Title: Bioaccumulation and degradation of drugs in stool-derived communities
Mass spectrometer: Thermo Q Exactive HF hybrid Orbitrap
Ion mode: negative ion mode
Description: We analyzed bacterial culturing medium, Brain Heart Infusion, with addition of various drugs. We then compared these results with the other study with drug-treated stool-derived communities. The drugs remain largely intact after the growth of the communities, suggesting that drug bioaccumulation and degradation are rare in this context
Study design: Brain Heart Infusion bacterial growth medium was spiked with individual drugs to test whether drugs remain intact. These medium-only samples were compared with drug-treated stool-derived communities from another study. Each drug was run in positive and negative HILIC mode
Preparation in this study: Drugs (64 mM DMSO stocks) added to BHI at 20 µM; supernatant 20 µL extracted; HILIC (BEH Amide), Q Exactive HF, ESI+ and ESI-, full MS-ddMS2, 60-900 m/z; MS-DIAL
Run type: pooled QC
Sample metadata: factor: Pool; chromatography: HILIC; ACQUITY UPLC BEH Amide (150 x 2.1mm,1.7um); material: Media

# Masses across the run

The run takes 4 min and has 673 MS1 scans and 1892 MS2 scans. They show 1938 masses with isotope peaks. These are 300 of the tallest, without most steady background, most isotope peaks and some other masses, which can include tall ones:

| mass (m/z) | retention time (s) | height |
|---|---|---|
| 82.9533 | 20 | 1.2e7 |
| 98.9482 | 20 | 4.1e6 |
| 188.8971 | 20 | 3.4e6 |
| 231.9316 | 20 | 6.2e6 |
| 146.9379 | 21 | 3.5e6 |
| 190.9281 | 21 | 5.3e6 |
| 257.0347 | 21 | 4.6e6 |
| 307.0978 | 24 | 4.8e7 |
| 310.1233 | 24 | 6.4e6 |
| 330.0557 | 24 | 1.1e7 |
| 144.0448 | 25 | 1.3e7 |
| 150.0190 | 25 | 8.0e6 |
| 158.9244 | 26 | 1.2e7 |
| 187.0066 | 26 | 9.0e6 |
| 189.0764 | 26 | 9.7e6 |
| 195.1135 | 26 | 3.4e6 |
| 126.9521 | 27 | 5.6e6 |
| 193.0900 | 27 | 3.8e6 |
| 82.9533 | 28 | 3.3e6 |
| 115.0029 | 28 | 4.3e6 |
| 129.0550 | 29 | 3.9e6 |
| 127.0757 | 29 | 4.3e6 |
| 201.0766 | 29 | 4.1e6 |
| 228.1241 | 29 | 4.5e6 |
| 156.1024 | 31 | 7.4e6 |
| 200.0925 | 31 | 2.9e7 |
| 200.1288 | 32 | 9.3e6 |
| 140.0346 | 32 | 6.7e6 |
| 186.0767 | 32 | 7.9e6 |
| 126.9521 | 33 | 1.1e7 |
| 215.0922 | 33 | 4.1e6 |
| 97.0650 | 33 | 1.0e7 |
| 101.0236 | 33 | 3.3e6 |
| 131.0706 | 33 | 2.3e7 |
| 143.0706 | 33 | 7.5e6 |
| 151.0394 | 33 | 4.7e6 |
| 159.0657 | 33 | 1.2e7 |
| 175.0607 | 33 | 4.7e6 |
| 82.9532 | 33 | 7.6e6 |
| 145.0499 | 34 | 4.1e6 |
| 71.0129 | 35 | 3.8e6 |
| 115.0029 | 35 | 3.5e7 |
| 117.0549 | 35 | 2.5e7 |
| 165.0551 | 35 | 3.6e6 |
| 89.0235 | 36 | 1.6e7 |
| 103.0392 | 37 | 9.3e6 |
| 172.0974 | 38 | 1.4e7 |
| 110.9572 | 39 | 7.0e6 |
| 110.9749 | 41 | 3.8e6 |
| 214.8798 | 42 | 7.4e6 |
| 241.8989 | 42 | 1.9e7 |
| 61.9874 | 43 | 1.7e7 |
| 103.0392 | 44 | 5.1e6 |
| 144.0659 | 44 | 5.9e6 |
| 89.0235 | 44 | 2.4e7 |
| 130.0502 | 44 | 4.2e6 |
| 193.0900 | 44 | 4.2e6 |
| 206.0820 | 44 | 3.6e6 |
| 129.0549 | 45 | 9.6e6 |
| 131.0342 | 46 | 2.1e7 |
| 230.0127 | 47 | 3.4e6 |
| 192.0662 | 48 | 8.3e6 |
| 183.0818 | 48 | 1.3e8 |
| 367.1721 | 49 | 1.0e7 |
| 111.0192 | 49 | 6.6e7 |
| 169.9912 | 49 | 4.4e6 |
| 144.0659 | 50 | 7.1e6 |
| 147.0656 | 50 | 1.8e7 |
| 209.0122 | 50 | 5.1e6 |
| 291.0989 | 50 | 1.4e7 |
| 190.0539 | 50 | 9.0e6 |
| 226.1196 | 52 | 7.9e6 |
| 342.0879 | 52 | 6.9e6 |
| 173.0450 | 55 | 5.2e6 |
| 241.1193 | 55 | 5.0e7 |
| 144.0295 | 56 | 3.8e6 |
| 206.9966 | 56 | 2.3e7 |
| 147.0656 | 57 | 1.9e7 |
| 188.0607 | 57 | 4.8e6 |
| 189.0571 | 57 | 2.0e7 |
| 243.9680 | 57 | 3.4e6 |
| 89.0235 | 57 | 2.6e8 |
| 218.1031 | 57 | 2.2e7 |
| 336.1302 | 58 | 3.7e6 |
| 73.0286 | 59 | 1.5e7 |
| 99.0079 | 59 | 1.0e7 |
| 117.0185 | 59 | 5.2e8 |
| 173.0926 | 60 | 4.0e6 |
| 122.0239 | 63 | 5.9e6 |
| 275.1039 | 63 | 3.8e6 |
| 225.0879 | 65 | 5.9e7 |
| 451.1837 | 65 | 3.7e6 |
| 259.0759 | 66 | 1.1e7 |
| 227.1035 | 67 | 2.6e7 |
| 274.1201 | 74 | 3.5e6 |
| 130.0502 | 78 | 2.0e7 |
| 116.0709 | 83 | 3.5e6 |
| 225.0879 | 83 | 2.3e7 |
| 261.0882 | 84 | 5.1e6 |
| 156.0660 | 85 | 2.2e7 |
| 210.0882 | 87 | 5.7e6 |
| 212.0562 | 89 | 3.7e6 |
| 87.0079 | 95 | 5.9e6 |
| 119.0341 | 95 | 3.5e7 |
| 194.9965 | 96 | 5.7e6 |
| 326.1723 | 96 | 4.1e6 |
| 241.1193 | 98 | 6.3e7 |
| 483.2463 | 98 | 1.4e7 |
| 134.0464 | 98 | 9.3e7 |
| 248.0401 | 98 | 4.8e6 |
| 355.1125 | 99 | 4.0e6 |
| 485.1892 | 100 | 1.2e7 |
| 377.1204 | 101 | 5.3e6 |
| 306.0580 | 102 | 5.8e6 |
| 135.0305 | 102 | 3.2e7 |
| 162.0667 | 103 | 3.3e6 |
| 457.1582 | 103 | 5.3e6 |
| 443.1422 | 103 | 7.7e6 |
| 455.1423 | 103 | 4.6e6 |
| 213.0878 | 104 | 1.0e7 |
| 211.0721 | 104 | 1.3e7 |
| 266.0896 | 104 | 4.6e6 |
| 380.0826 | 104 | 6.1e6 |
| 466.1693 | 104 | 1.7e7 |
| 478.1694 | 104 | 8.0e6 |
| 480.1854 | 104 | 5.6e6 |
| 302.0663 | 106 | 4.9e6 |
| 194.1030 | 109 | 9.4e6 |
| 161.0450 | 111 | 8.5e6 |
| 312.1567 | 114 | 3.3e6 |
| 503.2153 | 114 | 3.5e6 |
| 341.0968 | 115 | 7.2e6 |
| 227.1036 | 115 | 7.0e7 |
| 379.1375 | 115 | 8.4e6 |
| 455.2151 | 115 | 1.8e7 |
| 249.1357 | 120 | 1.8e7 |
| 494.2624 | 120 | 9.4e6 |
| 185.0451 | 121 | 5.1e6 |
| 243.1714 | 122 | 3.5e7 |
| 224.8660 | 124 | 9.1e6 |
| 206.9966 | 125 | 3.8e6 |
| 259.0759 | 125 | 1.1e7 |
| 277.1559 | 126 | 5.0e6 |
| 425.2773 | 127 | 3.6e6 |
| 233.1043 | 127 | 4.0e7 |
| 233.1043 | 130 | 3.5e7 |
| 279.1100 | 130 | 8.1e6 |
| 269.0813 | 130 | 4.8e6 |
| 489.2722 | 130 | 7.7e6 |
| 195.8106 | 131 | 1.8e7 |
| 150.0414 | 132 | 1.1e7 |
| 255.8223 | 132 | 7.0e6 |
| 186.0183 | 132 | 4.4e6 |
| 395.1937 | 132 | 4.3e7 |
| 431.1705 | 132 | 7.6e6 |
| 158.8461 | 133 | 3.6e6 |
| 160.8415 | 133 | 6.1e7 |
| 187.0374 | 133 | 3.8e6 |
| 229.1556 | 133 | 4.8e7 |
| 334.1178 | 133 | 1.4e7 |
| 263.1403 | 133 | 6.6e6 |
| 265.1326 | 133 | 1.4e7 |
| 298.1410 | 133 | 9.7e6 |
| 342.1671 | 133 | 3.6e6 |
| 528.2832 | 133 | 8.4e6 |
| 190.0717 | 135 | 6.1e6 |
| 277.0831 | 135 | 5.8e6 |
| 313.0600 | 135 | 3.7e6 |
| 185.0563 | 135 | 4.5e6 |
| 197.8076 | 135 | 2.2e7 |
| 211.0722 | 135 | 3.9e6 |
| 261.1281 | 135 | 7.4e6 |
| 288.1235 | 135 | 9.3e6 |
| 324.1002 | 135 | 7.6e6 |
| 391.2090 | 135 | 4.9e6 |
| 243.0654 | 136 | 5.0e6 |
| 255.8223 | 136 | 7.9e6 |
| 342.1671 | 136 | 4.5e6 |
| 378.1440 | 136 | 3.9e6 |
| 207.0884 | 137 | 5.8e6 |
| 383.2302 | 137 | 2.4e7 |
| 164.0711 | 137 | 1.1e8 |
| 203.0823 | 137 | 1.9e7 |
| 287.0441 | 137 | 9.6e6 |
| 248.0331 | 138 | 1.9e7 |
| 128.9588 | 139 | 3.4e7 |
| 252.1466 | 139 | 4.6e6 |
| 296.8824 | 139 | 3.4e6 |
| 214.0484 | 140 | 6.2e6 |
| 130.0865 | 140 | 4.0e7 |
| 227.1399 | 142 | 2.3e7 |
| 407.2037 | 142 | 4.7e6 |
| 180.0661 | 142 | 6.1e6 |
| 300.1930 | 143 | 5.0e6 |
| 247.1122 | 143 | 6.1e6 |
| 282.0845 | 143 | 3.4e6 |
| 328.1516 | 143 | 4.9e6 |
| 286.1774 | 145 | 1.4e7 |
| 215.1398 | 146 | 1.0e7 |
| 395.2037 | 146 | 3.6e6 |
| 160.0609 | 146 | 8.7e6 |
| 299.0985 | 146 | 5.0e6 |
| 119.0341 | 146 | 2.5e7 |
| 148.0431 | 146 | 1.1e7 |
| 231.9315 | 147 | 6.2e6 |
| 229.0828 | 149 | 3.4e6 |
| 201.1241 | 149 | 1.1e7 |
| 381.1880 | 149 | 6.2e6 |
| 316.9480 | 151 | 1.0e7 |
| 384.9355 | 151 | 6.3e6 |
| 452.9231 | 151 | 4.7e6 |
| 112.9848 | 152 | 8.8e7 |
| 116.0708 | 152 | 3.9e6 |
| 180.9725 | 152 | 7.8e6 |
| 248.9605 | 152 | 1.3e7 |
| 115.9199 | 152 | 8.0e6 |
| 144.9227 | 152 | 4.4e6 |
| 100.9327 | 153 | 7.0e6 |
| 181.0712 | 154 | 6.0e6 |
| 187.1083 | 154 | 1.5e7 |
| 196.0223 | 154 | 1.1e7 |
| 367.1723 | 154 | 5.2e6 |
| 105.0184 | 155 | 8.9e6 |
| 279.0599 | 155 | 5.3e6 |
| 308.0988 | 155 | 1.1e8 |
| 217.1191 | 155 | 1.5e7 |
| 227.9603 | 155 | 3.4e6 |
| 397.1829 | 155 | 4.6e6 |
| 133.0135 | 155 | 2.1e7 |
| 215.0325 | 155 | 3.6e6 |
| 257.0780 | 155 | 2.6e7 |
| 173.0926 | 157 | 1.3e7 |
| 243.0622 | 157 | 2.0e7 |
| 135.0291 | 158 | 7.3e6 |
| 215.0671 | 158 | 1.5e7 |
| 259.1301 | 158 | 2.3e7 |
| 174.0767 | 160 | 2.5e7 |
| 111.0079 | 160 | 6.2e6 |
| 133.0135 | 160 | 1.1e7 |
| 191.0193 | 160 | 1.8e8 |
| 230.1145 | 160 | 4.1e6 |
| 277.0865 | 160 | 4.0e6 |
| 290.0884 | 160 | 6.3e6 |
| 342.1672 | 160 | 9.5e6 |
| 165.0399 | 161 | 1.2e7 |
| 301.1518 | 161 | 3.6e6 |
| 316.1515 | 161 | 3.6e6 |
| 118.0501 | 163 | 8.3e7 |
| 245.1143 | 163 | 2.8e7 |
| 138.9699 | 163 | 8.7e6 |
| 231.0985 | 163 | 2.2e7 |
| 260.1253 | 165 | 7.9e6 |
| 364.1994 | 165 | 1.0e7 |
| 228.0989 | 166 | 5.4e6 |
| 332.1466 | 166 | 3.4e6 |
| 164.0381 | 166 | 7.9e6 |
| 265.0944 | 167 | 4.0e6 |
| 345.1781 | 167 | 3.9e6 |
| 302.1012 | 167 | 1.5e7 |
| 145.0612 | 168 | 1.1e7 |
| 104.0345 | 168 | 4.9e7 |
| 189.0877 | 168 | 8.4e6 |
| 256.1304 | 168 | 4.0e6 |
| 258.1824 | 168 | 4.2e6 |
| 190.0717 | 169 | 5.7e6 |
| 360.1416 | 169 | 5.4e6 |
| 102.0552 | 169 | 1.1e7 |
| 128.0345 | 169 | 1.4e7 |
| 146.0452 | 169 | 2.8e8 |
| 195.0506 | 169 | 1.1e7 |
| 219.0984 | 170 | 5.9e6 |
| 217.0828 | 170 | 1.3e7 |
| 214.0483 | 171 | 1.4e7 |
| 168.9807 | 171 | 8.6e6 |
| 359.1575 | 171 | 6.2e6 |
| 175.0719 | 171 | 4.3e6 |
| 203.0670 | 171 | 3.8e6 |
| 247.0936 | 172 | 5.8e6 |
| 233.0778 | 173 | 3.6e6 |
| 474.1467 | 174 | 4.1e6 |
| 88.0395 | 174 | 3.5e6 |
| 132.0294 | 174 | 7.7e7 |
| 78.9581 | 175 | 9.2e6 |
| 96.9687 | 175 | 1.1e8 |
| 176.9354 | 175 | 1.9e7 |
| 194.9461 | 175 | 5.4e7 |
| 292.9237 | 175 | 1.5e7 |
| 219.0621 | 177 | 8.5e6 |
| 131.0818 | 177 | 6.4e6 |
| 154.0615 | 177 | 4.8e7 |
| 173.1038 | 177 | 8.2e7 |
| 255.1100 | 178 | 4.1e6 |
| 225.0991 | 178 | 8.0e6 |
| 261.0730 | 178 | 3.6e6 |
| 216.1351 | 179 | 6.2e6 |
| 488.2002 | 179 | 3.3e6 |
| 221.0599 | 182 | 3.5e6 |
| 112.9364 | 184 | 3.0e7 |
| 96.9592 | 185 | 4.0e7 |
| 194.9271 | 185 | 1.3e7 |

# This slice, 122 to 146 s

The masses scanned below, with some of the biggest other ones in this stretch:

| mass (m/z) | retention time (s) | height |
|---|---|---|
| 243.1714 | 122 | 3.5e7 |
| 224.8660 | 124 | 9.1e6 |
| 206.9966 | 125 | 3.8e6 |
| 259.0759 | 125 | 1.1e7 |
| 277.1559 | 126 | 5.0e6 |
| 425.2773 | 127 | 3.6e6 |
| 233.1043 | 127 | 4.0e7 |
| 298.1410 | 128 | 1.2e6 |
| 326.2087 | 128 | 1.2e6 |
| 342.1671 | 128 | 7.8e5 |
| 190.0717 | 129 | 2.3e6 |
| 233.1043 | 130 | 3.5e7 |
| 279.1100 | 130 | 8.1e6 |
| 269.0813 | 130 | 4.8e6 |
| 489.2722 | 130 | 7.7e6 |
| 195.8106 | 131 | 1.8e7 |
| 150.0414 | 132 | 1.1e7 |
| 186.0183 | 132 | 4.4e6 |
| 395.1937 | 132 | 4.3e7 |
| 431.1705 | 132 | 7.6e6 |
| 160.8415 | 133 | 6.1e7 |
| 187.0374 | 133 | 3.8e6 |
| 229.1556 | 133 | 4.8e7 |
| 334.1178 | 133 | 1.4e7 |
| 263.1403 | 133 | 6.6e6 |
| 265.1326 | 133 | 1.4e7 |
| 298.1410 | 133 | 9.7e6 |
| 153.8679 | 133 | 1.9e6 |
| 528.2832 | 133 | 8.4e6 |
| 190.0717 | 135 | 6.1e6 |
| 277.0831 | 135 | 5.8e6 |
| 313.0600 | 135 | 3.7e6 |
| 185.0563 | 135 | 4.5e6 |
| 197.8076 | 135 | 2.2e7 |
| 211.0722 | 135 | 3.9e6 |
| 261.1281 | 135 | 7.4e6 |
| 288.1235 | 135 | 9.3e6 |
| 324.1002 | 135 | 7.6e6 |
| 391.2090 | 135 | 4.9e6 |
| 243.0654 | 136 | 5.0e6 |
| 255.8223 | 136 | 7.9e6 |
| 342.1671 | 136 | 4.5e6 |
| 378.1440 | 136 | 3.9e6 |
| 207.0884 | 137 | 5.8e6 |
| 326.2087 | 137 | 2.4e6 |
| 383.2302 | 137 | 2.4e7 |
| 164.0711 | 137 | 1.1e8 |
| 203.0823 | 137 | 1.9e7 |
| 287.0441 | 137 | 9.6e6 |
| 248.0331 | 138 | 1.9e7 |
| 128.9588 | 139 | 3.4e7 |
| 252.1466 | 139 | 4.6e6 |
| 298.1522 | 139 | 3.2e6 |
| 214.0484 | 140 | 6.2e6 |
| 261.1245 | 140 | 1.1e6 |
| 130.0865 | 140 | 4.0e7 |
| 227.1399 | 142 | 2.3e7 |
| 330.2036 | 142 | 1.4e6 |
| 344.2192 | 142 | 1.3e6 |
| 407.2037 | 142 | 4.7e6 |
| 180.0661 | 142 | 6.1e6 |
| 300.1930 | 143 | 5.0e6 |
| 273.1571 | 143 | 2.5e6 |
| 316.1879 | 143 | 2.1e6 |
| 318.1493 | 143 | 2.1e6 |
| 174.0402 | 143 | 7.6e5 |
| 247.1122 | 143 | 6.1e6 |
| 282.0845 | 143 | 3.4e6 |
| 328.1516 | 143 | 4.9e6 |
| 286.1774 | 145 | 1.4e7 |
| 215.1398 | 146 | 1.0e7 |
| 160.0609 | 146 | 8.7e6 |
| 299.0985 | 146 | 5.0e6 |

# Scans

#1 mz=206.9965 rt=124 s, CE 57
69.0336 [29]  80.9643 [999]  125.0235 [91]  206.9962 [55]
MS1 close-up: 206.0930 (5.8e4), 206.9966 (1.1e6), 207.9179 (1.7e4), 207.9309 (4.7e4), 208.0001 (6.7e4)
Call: Ion formula C6H7O6S-; adduct and structure open.
Annotated peaks:
  206.9962 = precursor
  125.0235 = C6H5O3- (loss of H2O3S)
  80.9643 = HO3S-

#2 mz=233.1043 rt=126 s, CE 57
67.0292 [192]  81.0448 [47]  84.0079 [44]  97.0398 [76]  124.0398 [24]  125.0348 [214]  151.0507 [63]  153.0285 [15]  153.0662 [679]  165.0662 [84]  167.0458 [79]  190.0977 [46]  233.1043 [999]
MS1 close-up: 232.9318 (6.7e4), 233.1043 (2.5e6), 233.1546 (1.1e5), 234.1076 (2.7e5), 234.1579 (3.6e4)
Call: Tentative: Cyclo(his-pro) (C11H14N4O2, [M-H]-), O=C1NC(Cc2cnc[nH]2)C(=O)N2CCCC12, or a close isomer. Belongs to Organic acids and derivatives > Carboxylic acids and derivatives.
Annotated peaks:
  233.1043 = precursor
  190.0977 = C10H12N3O- (loss of HNCO)
  165.0662 = C8H9N2O2- (loss of C3H4N2)
  153.0662 = C7H9N2O2- (loss of C4H4N2)
  151.0507 = C7H7N2O2- (loss of C4H6N2)
  125.0348 = C5H5N2O2-
  124.0398 = C6H6NO2-
  97.0398 = C4H5N2O-
  84.0079 = C3H2NO2-
  81.0448 = C4H5N2-
  67.0292 = C3H3N2-

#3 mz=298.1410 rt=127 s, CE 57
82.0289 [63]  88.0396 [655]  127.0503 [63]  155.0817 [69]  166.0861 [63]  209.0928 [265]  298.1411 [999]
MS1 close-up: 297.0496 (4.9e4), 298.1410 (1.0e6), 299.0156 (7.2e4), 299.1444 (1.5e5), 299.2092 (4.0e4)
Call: Ion formula C13H20N3O5-; adduct and structure open.
Annotated peaks:
  298.1411 = precursor
  209.0928 = C10H13N2O3- (loss of C3H7NO2)
  166.0861 = C9H12NO2-
  155.0817 = C7H11N2O2-
  127.0503 = C5H7N2O2-
  88.0396 = C3H6NO2-
  82.0289 = C4H4NO-

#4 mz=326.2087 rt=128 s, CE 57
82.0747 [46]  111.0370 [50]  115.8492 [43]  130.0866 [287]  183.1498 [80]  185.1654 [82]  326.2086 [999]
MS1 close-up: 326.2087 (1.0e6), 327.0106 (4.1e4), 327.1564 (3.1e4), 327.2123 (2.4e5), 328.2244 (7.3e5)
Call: Ion C16H28N3O4-, likely [M-H]- of C16H29N3O4; structure open.
Ranked candidates for C16H29N3O4 [M-H]-:
  Diprotin B, CC(C)CC(NC(=O)C1CCCN1C(=O)C(N)C(C)C)C(=O)O, p=0.12
  CCC(C)C(NC(=O)C1CCCN1C(=O)C(N)C(C)C)C(=O)O, p=0.04
  none of these, p=0.84
Annotated peaks:
  326.2086 = precursor
  185.1654 = C10H21N2O-
  183.1498 = C10H19N2O-
  130.0866 = C6H12NO2-

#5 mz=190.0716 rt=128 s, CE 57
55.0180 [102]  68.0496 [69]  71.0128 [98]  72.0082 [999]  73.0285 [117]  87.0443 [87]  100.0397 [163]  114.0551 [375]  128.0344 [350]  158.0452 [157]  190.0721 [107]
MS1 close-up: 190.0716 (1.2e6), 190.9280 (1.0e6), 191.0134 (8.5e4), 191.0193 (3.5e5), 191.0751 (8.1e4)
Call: Ion C7H12NO5-, likely [M-H]- of C7H13NO5; structure open. Class: Carboxylic acids and derivatives.
Ranked candidates for C7H13NO5 [M-H]-:
  COC(=O)C(C)NC(CO)C(=O)O (in silico), p=0.07
  COC(=O)C(CO)NC(C)C(=O)O (in silico), p=0.03
  none of these, p=0.90
Annotated peaks:
  190.0721 = precursor
  158.0452 = C6H8NO4- (loss of CH4O)
  128.0344 = C5H6NO3- (loss of C2H6O2)
  114.0551 = C5H8NO2- (loss of C2H4O3)
  100.0397 = C4H6NO2- (loss of C3H6O3)
  87.0443 = C4H7O2-
  73.0285 = C3H5O2-
  72.0082 = C2H2NO2-
  71.0128 = C3H3O2-
  68.0496 = C4H6N-
  55.0180 = C3H3O-

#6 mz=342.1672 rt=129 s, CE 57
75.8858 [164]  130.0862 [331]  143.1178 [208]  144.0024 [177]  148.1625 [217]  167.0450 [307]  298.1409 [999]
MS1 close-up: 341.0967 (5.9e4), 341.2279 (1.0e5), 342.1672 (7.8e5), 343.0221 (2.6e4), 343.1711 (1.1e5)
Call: Ion C15H24N3O6-, likely [M-H]- of C15H25N3O6; structure open.
Ranked candidates for C15H25N3O6 [M-H]-:
  CCC(C)C(NC(=O)C(NC(=O)C1CCC(=O)N1)C(C)O)C(=O)O (in silico), p=0.06
  CC(C)CC(NC(=O)C(NC(=O)C1CCC(=O)N1)C(C)O)C(=O)O (in silico), p=0.05
  none of these, p=0.89
Annotated peaks:
  298.1409 = C13H20N3O5- (loss of C2H4O)
  167.0450 = C7H7N2O3-
  144.0024 = C3H2N3O4-
  143.1178 = C7H15N2O-
  130.0862 = C6H12NO2-

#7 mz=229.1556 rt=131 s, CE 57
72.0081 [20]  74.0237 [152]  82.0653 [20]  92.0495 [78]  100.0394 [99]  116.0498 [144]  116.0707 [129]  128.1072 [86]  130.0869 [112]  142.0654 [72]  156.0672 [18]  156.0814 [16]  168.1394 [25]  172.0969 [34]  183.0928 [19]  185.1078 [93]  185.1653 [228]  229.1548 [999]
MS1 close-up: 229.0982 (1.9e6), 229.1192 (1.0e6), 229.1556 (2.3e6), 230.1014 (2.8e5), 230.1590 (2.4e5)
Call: Ion C11H21N2O3-, likely [M-H]- of C11H22N2O3; structure open.
Ranked candidates for C11H22N2O3 [M-H]-:
  Valylleucine, CC(C)CC(NC(=O)C(N)C(C)C)C(=O)O, p=0.10
  ValylIsoleucine, CCC(C)C(NC(=O)C(N)C(C)C)C(=O)O, p=0.06
  2-(3-aminopentanoylamino)-4-methylpentanoic acid, CCC(N)CC(=O)NC(CC(C)C)C(=O)O, p=0.03
  none of these, p=0.81
Annotated peaks:
  229.1548 = precursor
  185.1653 = C10H21N2O- (loss of CO2)
  172.0969 = C8H14NO3- (loss of C3H7N)
  168.1394 = C10H18NO- (loss of CH3NO2)
  156.0672 = C7H10NO3- (loss of C4H11N)
  130.0869 = C6H12NO2- (loss of C5H9NO)
  128.1072 = C7H14NO-
  116.0707 = C5H10NO2-
  116.0498 = C8H6N-
  100.0394 = C4H6NO2-
  92.0495 = C6H6N-
  82.0653 = C5H8N-
  74.0237 = C2H4NO2-
  72.0081 = C2H2NO2-

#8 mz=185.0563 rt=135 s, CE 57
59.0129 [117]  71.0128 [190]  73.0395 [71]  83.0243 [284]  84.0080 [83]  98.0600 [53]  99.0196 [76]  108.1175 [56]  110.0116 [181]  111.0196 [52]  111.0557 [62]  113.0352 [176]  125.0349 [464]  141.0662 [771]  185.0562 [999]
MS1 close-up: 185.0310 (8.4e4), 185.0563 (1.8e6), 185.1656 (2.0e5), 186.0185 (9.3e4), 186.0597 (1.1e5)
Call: Ion formula C7H9N2O4-; adduct and structure open. Class: Carboxylic acids and derivatives.
Annotated peaks:
  185.0562 = precursor
  141.0662 = C6H9N2O2- (loss of CO2)
  125.0349 = C5H5N2O2- (loss of C2H4O2)
  113.0352 = C4H5N2O2- (loss of C3H4O2)
  111.0557 = C5H7N2O- (loss of C2H2O3)
  111.0196 = C4H3N2O2- (loss of C3H6O2)
  99.0196 = C3H3N2O2- (loss of C4H6O2)
  98.0600 = C5H8NO- (loss of C2HNO3)
  84.0080 = C3H2NO2-
  83.0243 = C3H3N2O-
  73.0395 = C2H5N2O-
  71.0128 = C3H3O2-
  59.0129 = C2H3O2-

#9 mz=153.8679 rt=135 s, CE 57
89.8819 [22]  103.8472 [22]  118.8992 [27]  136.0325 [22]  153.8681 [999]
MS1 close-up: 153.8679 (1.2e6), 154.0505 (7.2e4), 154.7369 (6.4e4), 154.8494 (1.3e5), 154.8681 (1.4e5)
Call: Likely inorganic or metal-containing ion.

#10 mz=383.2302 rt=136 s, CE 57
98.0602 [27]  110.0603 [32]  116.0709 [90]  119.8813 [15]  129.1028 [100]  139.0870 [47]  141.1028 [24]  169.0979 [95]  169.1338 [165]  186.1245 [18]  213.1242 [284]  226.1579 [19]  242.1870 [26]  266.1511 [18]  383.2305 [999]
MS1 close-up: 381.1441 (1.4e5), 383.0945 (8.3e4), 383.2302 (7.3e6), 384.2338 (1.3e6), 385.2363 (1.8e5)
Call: Ion formula C18H31N4O5-; adduct and structure open. Class: Polypeptides.
Annotated peaks:
  383.2305 = precursor
  266.1511 = C13H20N3O3-
  242.1870 = C12H24N3O2-
  226.1579 = C16H20N-
  213.1242 = C10H17N2O3-
  186.1245 = C8H16N3O2-
  169.1338 = C9H17N2O-
  169.0979 = C8H13N2O2-
  141.1028 = C7H13N2O-
  139.0870 = C7H11N2O-
  129.1028 = C6H13N2O-
  116.0709 = C5H10NO2-
  110.0603 = C6H8NO-
  98.0602 = C5H8NO-

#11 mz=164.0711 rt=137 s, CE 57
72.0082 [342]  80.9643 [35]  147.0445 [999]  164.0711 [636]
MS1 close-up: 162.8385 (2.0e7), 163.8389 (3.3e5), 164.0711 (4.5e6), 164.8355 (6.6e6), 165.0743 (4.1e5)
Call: Ion formula C9H10NO2-; adduct and structure open. Class: Carboxylic acids and derivatives.
Annotated peaks:
  164.0711 = precursor
  147.0445 = C9H7O2- (loss of NH3)
  72.0082 = C2H2NO2- (loss of C7H8)

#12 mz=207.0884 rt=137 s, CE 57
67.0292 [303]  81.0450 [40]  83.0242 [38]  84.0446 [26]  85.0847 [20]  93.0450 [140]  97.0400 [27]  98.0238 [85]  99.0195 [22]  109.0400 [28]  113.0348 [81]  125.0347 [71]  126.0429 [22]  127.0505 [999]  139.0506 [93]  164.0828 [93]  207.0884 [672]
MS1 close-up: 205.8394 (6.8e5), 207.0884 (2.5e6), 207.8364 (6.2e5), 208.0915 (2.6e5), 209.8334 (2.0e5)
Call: Ion C9H11N4O2-, likely [M-H]- of C9H12N4O2; structure open. Class: Carboxylic acids and derivatives.
Ranked candidates for C9H12N4O2 [M-H]-:
  3-(1H-imidazol-5-ylmethyl)-6-methylpiperazine-2,5-dione, CC1NC(=O)C(Cc2cnc[nH]2)NC1=O (in silico), p=0.15
  none of these, p=0.85
Annotated peaks:
  207.0884 = precursor
  164.0828 = C8H10N3O- (loss of HNCO)
  139.0506 = C6H7N2O2- (loss of C3H4N2)
  127.0505 = C5H7N2O2- (loss of C4H4N2)
  125.0347 = C5H5N2O2- (loss of C4H6N2)
  113.0348 = C4H5N2O2- (loss of C5H6N2)
  98.0238 = C4H4NO2-
  93.0450 = C5H5N2-
  81.0450 = C4H5N2-
  67.0292 = C3H3N2-

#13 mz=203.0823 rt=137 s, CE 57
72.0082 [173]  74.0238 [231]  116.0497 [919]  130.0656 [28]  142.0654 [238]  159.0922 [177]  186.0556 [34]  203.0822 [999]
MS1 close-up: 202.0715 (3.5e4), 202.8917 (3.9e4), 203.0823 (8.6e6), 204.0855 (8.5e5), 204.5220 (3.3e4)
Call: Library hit: Tryptophan; C11H12N2O2; [M-H]-; O=C(O)C(N)Cc1c[nH]c2ccccc12. Belongs to Organoheterocyclic compounds / Indoles and derivatives.
Annotated peaks:
  203.0822 = precursor
  186.0556 = C11H8NO2- (loss of NH3)
  159.0922 = C10H11N2- (loss of CO2)
  142.0654 = C10H8N- (loss of CH3NO2)
  130.0656 = C9H8N- (loss of C2H3NO2)
  116.0497 = C8H6N- (loss of C3H5NO2)
  74.0238 = C2H4NO2- glycinate
  72.0082 = C2H2NO2-

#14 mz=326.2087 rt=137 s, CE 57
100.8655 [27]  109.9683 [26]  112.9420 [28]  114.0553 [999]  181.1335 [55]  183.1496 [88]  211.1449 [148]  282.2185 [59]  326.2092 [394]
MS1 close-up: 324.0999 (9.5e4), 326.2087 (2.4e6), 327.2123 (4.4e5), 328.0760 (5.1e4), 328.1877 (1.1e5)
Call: Ion C16H28N3O4-, likely [M-H]- of C16H29N3O4; structure open. Class: Carboxylic acids and derivatives.
Annotated peaks:
  326.2092 = precursor
  282.2185 = C15H28N3O2- (loss of CO2)
  211.1449 = C11H19N2O2-
  183.1496 = C10H19N2O-
  181.1335 = C10H17N2O-
  114.0553 = C5H8NO2-

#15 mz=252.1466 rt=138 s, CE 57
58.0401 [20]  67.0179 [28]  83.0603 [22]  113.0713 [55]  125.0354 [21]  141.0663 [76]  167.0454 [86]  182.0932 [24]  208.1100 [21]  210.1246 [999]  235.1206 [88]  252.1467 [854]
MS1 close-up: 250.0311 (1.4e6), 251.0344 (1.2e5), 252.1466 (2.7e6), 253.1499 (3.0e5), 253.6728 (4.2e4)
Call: [M-H]- of C11H19N5O2; a weak lead is Verpacamide A, NC(N)=NCCCC1NC(=O)C2CCCN2C1=O or something close to it. Class: Carboxylic acids and derivatives.
Annotated peaks:
  252.1467 = precursor
  235.1206 = C11H15N4O2- (loss of NH3)
  210.1246 = C10H16N3O2- (loss of CH2N2)
  141.0663 = C6H9N2O2-
  113.0713 = C5H9N2O-

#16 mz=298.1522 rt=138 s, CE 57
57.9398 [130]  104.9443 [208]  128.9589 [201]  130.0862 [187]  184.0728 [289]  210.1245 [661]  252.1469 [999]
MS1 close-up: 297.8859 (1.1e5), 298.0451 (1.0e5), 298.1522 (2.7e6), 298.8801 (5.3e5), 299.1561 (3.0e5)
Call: Elutes with scan 15, and together they fit one molecule, C11H19N5O2, as [M-H]- there and [M+HCOO]- here. That would make the ion C12H20N5O4-.
Annotated peaks:
  252.1469 = C11H18N5O2- (loss of CH2O2)
  210.1245 = C10H16N3O2- (loss of C2H4N2O2)
  130.0862 = C6H12NO2-

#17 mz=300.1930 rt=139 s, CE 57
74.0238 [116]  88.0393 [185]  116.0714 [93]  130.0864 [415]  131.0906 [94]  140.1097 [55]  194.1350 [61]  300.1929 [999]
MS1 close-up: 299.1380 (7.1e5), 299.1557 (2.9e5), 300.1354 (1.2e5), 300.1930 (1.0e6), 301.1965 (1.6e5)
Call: Ion C14H26N3O4-, likely [M-H]- of C14H27N3O4; structure open.
Ranked candidates for C14H27N3O4 [M-H]-:
  Ala-Val-Ile, CCC(C)C(NC(=O)C(NC(=O)C(C)N)C(C)C)C(=O)O, p=0.10
  Ala-Val-Leu, CC(C)CC(NC(=O)C(NC(=O)C(C)N)C(C)C)C(=O)O, p=0.08
  none of these, p=0.82
Annotated peaks:
  300.1929 = precursor
  130.0864 = C6H12NO2-
  116.0714 = C5H10NO2-
  88.0393 = C3H6NO2-
  74.0238 = C2H4NO2-

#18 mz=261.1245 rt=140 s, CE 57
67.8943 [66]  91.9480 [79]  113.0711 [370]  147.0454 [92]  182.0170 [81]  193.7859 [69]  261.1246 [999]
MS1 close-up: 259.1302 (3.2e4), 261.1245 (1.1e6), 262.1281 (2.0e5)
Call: Ion formula C14H17N2O3-; adduct and structure open. Class: Carboxylic acids and derivatives.
Annotated peaks:
  261.1246 = precursor
  147.0454 = C9H7O2-
  113.0711 = C5H9N2O-

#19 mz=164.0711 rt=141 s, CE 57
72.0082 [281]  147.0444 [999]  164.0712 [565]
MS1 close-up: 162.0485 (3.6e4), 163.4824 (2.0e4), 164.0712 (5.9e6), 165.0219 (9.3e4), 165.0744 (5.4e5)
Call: Ion C9H10NO2-, likely [M-H]- of C9H11NO2; structure open.
Ranked candidates for C9H11NO2 [M-H]-:
  Phenylalanine, NC(Cc1ccccc1)C(=O)O, p=0.39
  none of these, p=0.61
Annotated peaks:
  164.0712 = precursor
  147.0444 = C9H7O2- (loss of NH3)
  72.0082 = C2H2NO2- (loss of C7H8)

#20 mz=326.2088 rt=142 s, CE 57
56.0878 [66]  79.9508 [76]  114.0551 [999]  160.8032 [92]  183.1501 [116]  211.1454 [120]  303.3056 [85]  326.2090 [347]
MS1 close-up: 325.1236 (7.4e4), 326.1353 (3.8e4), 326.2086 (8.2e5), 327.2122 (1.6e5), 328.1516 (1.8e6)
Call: Ion C16H28N3O4-, likely [M-H]- of C16H29N3O4; structure open. Class: Carboxylic acids and derivatives.
Annotated peaks:
  326.2090 = precursor
  211.1454 = C11H19N2O2-
  183.1501 = C10H19N2O-
  114.0551 = C5H8NO2-

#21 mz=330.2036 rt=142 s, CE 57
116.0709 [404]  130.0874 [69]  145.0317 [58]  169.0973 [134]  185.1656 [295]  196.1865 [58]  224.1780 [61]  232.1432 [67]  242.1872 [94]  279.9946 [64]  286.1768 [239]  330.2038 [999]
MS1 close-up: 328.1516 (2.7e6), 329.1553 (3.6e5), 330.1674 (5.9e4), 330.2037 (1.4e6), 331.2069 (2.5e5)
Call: Ion C15H28N3O5-, likely [M-H]- of C15H29N3O5; structure open.
Ranked candidates for C15H29N3O5 [M-H]-:
  Thr-Leu-Val, CC(C)CC(NC(=O)C(N)C(C)O)C(=O)NC(C(=O)O)C(C)C, p=0.14
  Thr-Ile-Val, CCC(C)C(NC(=O)C(N)C(C)O)C(=O)NC(C(=O)O)C(C)C, p=0.13
  none of these, p=0.73
Annotated peaks:
  330.2038 = precursor
  286.1768 = C13H24N3O4- (loss of C2H4O)
  242.1872 = C12H24N3O2- (loss of C3H4O3)
  232.1432 = C13H18N3O-
  185.1656 = C10H21N2O-
  169.0973 = C8H13N2O2-
  130.0874 = C6H12NO2-
  116.0709 = C5H10NO2-

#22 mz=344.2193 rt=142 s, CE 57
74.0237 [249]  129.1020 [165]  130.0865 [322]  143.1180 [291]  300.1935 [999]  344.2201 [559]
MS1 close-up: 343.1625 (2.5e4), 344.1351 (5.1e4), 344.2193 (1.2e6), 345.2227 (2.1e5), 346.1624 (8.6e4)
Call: Ion C16H30N3O5-, likely [M-H]- of C16H31N3O5; structure open.
Ranked candidates for C16H31N3O5 [M-H]-:
  Ile-Ile-Thr, CCC(C)C(N)C(=O)NC(C(=O)NC(C(=O)O)C(C)O)C(C)CC, p=0.08
  Ile-Leu-Thr, CCC(C)C(N)C(=O)NC(CC(C)C)C(=O)NC(C(=O)O)C(C)O, p=0.05
  Leu-Leu-Thr, CC(C)CC(N)C(=O)NC(CC(C)C)C(=O)NC(C(=O)O)C(C)O, p=0.05
  Leu-Ile-Thr, CCC(C)C(NC(=O)C(N)CC(C)C)C(=O)NC(C(=O)O)C(C)O, p=0.05
  none of these, p=0.77
Annotated peaks:
  344.2201 = precursor
  300.1935 = C14H26N3O4- (loss of C2H4O)
  143.1180 = C7H15N2O-
  130.0865 = C6H12NO2-
  129.1020 = C6H13N2O-
  74.0237 = C2H4NO2-

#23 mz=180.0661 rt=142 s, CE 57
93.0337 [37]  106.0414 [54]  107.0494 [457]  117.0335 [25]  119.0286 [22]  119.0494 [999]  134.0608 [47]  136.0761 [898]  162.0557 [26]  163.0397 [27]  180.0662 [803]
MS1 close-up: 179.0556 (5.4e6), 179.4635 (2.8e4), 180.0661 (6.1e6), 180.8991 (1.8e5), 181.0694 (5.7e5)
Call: Ion C9H10NO3-, likely [M-H]- of C9H11NO3; structure open.
Annotated peaks:
  180.0662 = precursor
  136.0761 = C8H10NO- (loss of CO2)
  134.0608 = C8H8NO- (loss of CH2O2)
  119.0494 = C8H7O- (loss of CH3NO2)
  107.0494 = C7H7O- (loss of C2H3NO2)

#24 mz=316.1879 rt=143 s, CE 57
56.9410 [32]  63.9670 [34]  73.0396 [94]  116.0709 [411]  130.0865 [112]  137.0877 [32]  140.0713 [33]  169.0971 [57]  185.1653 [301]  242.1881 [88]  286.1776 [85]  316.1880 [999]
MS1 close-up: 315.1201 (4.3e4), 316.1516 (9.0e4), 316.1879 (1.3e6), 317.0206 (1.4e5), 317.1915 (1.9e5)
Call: Ion C14H26N3O5-, likely [M-H]- of C14H27N3O5; structure open. Class: Carboxylic acids and derivatives.
Ranked candidates for C14H27N3O5 [M-H]-:
  Ser-Ile-Val, CCC(C)C(NC(=O)C(N)CO)C(=O)NC(C(=O)O)C(C)C, p=0.17
  Ser-Leu-Val, CC(C)CC(NC(=O)C(N)CO)C(=O)NC(C(=O)O)C(C)C, p=0.16
  none of these, p=0.67
Annotated peaks:
  316.1880 = precursor
  286.1776 = C13H24N3O4- (loss of CH2O)
  242.1881 = C12H24N3O2- (loss of C2H2O3)
  185.1653 = C10H21N2O-
  169.0971 = C8H13N2O2-
  140.0713 = C7H10NO2-
  130.0865 = C6H12NO2-
  116.0709 = C5H10NO2-
  73.0396 = C2H5N2O-

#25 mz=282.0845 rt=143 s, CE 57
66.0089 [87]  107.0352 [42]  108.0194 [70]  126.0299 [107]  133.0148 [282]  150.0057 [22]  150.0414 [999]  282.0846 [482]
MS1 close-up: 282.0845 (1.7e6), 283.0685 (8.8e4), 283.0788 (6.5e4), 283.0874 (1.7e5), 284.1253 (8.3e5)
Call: Guanosine, C10H13N5O5, [M-H]-, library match (level 2). SMILES O1C(CO)C(O)C(O)C1n1cnc2c(=O)nc(N)[nH]c21. Belongs to Purine nucleosides.
Annotated peaks:
  282.0846 = precursor
  150.0414 = C5H4N5O-
  126.0299 = C4H4N3O2-
  108.0194 = C4H2N3O-

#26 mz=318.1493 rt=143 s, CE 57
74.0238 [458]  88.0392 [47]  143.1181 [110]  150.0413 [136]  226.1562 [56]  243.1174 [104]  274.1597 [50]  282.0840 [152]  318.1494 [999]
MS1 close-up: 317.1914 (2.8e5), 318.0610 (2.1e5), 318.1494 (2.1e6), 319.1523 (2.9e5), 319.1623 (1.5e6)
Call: Ion C13H24N3O4S-, likely [M-H]- of C13H25N3O4S; structure open. Class: Carboxylic acids and derivatives.
Ranked candidates for C13H25N3O4S [M-H]-:
  Met-Ile-Gly, CCC(C)C(NC(=O)C(N)CCSC)C(=O)NCC(=O)O, p=0.17
  Met-Leu-Gly, CSCCC(N)C(=O)NC(CC(C)C)C(=O)NCC(=O)O, p=0.16
  none of these, p=0.67
Annotated peaks:
  318.1494 = precursor
  274.1597 = C12H24N3O2S- (loss of CO2)
  243.1174 = C11H19N2O2S- (loss of C2H5NO2)
  143.1181 = C7H15N2O-
  88.0392 = C3H6NO2-
  74.0238 = C2H4NO2-

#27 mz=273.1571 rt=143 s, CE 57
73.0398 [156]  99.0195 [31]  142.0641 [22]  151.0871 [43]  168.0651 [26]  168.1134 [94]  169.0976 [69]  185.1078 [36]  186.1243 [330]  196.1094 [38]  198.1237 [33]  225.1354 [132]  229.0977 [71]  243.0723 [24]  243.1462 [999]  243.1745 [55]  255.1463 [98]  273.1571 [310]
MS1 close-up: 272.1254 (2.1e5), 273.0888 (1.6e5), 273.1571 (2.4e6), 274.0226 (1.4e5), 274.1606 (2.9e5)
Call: Ion C11H21N4O4-, likely [M-H]- of C11H22N4O4; structure open. Class: Carboxylic acids and derivatives.
Ranked candidates for C11H22N4O4 [M-H]-:
  CC(C)CC(NC(=O)C(N)CO)C(=O)NCC(N)=O, p=0.23
  CCC(C)C(NC(=O)C(N)CO)C(=O)NCC(N)=O (in silico), p=0.03
  none of these, p=0.74
Annotated peaks:
  273.1571 = precursor
  255.1463 = C11H19N4O3- (loss of H2O)
  243.1462 = C10H19N4O3- (loss of CH2O)
  225.1354 = C10H17N4O2- (loss of CH4O2)
  186.1243 = C8H16N3O2- (loss of C3H5NO2)
  169.0976 = C8H13N2O2-
  168.1134 = C8H14N3O-
  151.0871 = C8H11N2O-
  73.0398 = C2H5N2O-

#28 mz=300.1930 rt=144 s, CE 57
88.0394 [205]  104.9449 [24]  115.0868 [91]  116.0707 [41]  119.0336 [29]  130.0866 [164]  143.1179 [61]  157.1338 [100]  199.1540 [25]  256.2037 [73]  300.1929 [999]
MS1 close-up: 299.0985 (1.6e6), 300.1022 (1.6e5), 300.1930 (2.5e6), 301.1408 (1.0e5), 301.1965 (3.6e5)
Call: Ion C14H26N3O4-, likely [M-H]- of C14H27N3O4; structure open. Class: Polypeptides.
Ranked candidates for C14H27N3O4 [M-H]-:
  Val-Ala-Ile, CCC(C)C(NC(=O)C(C)NC(=O)C(N)C(C)C)C(=O)O, p=0.06
  Val-Ala-Leu, CC(C)CC(NC(=O)C(C)NC(=O)C(N)C(C)C)C(=O)O, p=0.06
  none of these, p=0.88
Annotated peaks:
  300.1929 = precursor
  256.2037 = C13H26N3O2- (loss of CO2)
  157.1338 = C8H17N2O-
  143.1179 = C7H15N2O-
  130.0866 = C6H12NO2-
  119.0336 = C4H7O4-
  116.0707 = C5H10NO2-
  115.0868 = C5H11N2O-
  88.0394 = C3H6NO2-

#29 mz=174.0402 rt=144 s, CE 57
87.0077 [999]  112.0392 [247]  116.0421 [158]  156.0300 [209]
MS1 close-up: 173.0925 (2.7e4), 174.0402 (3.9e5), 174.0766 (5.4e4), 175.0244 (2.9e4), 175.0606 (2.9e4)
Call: Ion formula C6H8NO5-; adduct and structure open.
Annotated peaks:
  156.0300 = C6H6NO4- (loss of H2O)
  112.0392 = C5H6NO2- (loss of CH2O3)
  87.0077 = C3H3O3- (loss of C3H5NO2)

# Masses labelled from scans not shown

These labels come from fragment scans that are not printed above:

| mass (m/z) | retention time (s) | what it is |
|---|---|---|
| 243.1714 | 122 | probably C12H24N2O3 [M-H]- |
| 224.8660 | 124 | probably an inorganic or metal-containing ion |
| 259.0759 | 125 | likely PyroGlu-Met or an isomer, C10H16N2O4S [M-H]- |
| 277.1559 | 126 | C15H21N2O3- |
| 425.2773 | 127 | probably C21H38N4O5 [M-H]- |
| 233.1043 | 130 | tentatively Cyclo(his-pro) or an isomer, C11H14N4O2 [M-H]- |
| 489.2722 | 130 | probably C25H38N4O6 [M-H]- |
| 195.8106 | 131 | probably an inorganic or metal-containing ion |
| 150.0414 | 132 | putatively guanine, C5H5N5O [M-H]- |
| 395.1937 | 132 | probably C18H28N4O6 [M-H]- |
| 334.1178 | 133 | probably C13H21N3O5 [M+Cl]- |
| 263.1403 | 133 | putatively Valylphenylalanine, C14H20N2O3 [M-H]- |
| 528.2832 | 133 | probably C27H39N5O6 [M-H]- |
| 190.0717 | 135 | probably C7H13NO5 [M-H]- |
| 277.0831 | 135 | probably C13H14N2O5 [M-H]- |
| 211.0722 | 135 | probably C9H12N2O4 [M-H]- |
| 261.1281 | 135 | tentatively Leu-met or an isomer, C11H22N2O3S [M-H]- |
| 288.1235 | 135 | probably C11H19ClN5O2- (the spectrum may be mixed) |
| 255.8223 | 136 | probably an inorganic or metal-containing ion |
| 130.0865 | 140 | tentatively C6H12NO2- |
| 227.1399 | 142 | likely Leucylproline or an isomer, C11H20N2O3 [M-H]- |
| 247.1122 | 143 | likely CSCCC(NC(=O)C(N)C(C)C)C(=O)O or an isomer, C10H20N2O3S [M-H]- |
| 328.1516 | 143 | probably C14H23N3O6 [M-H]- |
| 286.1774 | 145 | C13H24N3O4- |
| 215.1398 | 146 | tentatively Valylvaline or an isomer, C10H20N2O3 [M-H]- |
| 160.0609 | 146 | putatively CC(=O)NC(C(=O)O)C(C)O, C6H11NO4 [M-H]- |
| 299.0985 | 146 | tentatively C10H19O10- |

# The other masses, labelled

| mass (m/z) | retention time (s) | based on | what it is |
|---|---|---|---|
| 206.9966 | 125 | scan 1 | C6H7O6S- |
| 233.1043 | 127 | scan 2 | tentatively Cyclo(his-pro) or an isomer, C11H14N4O2 [M-H]- |
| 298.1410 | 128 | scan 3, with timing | C13H20N3O5-, probably an in-source fragment of the molecule that gives 342.1671 (C15H25N3O6) |
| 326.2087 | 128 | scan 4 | probably C16H29N3O4 [M-H]- |
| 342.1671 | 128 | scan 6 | probably C15H25N3O6 [M-H]- |
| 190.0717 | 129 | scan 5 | probably C7H13NO5 [M-H]- |
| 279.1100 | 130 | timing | probably [M+HCOO]- of the molecule that gives 233.1043 (tentatively Cyclo(his-pro) or an isomer) |
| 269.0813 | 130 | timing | probably [M+Cl]- of the molecule that gives 233.1043 (tentatively Cyclo(his-pro) or an isomer) |
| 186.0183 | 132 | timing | probably [M+Cl]- of the molecule that gives 150.0414 (putatively guanine) |
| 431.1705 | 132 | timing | probably [M+Cl]- of the molecule that gives 395.1937 (C18H28N4O6) |
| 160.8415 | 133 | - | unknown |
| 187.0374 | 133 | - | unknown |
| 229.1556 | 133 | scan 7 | probably C11H22N2O3 [M-H]- |
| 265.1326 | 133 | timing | probably [M+Cl]- of the molecule that gives 229.1556 (C11H22N2O3) |
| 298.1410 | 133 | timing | probably [M-H]- of the molecule that gives 334.1178 (C13H21N3O5) |
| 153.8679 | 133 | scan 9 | probably an inorganic or metal-containing ion |
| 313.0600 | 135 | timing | probably [M+Cl]- of the molecule that gives 277.0831 (C13H14N2O5) |
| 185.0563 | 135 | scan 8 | C7H9N2O4- |
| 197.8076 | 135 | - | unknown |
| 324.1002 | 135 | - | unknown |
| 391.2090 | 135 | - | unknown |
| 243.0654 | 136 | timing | probably [M+Cl]- of the molecule that gives 207.0884 (C9H12N4O2) |
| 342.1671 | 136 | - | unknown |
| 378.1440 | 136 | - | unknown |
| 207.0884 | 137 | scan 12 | probably C9H12N4O2 [M-H]- |
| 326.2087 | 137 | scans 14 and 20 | probably C16H29N3O4 [M-H]- |
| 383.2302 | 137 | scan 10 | C18H31N4O5- |
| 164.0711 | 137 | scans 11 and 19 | probably C9H11NO2 [M-H]- |
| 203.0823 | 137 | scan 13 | putatively Tryptophan, C11H12N2O2 [M-H]- |
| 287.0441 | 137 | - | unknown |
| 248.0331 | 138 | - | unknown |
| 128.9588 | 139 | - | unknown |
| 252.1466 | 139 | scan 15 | tentatively Verpacamide A or an isomer, C11H19N5O2 [M-H]- |
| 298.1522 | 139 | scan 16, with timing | probably [M+HCOO]- of the molecule that gives 252.1466 (tentatively Verpacamide A or an isomer) |
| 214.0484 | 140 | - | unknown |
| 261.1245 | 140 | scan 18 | C14H17N2O3- |
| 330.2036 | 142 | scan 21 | probably C15H29N3O5 [M-H]- |
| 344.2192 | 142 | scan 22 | probably C16H31N3O5 [M-H]- |
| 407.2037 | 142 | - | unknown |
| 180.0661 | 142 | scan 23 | probably C9H11NO3 [M-H]- |
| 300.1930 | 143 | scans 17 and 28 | probably C14H27N3O4 [M-H]- |
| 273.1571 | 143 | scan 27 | probably C11H22N4O4 [M-H]- |
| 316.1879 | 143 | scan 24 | probably C14H27N3O5 [M-H]- |
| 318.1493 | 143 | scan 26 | probably C13H25N3O4S [M-H]- |
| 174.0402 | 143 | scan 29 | C6H8NO5- |
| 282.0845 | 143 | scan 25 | putatively Guanosine, C10H13N5O5 [M-H]- |

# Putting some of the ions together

- At 128 s, 2 masses probably come from one molecule, C15H25N3O6: 342.1671 [M-H]- and 298.1410 fragment.
- At 130 s, 3 masses probably come from one molecule, tentatively Cyclo(his-pro) or an isomer (C11H14N4O2): 233.1043 [M-H]-, 279.1100 [M+HCOO]- and 269.0813 [M+Cl]-.
- At 132 s, 2 masses probably come from one molecule, putatively guanine (C5H5N5O): 150.0414 [M-H]- and 186.0183 [M+Cl]-.
- At 132 s, 2 masses probably come from one molecule, C18H28N4O6: 395.1937 [M-H]- and 431.1705 [M+Cl]-.
- At 133 s, 2 masses probably come from one molecule, C11H22N2O3: 229.1556 [M-H]- and 265.1326 [M+Cl]-.
- At 133 s, 2 masses probably come from one molecule, C13H21N3O5: 334.1178 [M+Cl]- and 298.1410 [M-H]-.
- At 135 s, 2 masses probably come from one molecule, C13H14N2O5: 277.0831 [M-H]- and 313.0600 [M+Cl]-.
- At 137 s, 2 masses probably come from one molecule, C9H12N4O2: 207.0884 [M-H]- and 243.0654 [M+Cl]-.
- At 139 s, 2 masses probably come from one molecule, tentatively Verpacamide A or an isomer (C11H19N5O2): 252.1466 [M-H]- and 298.1522 [M+HCOO]-.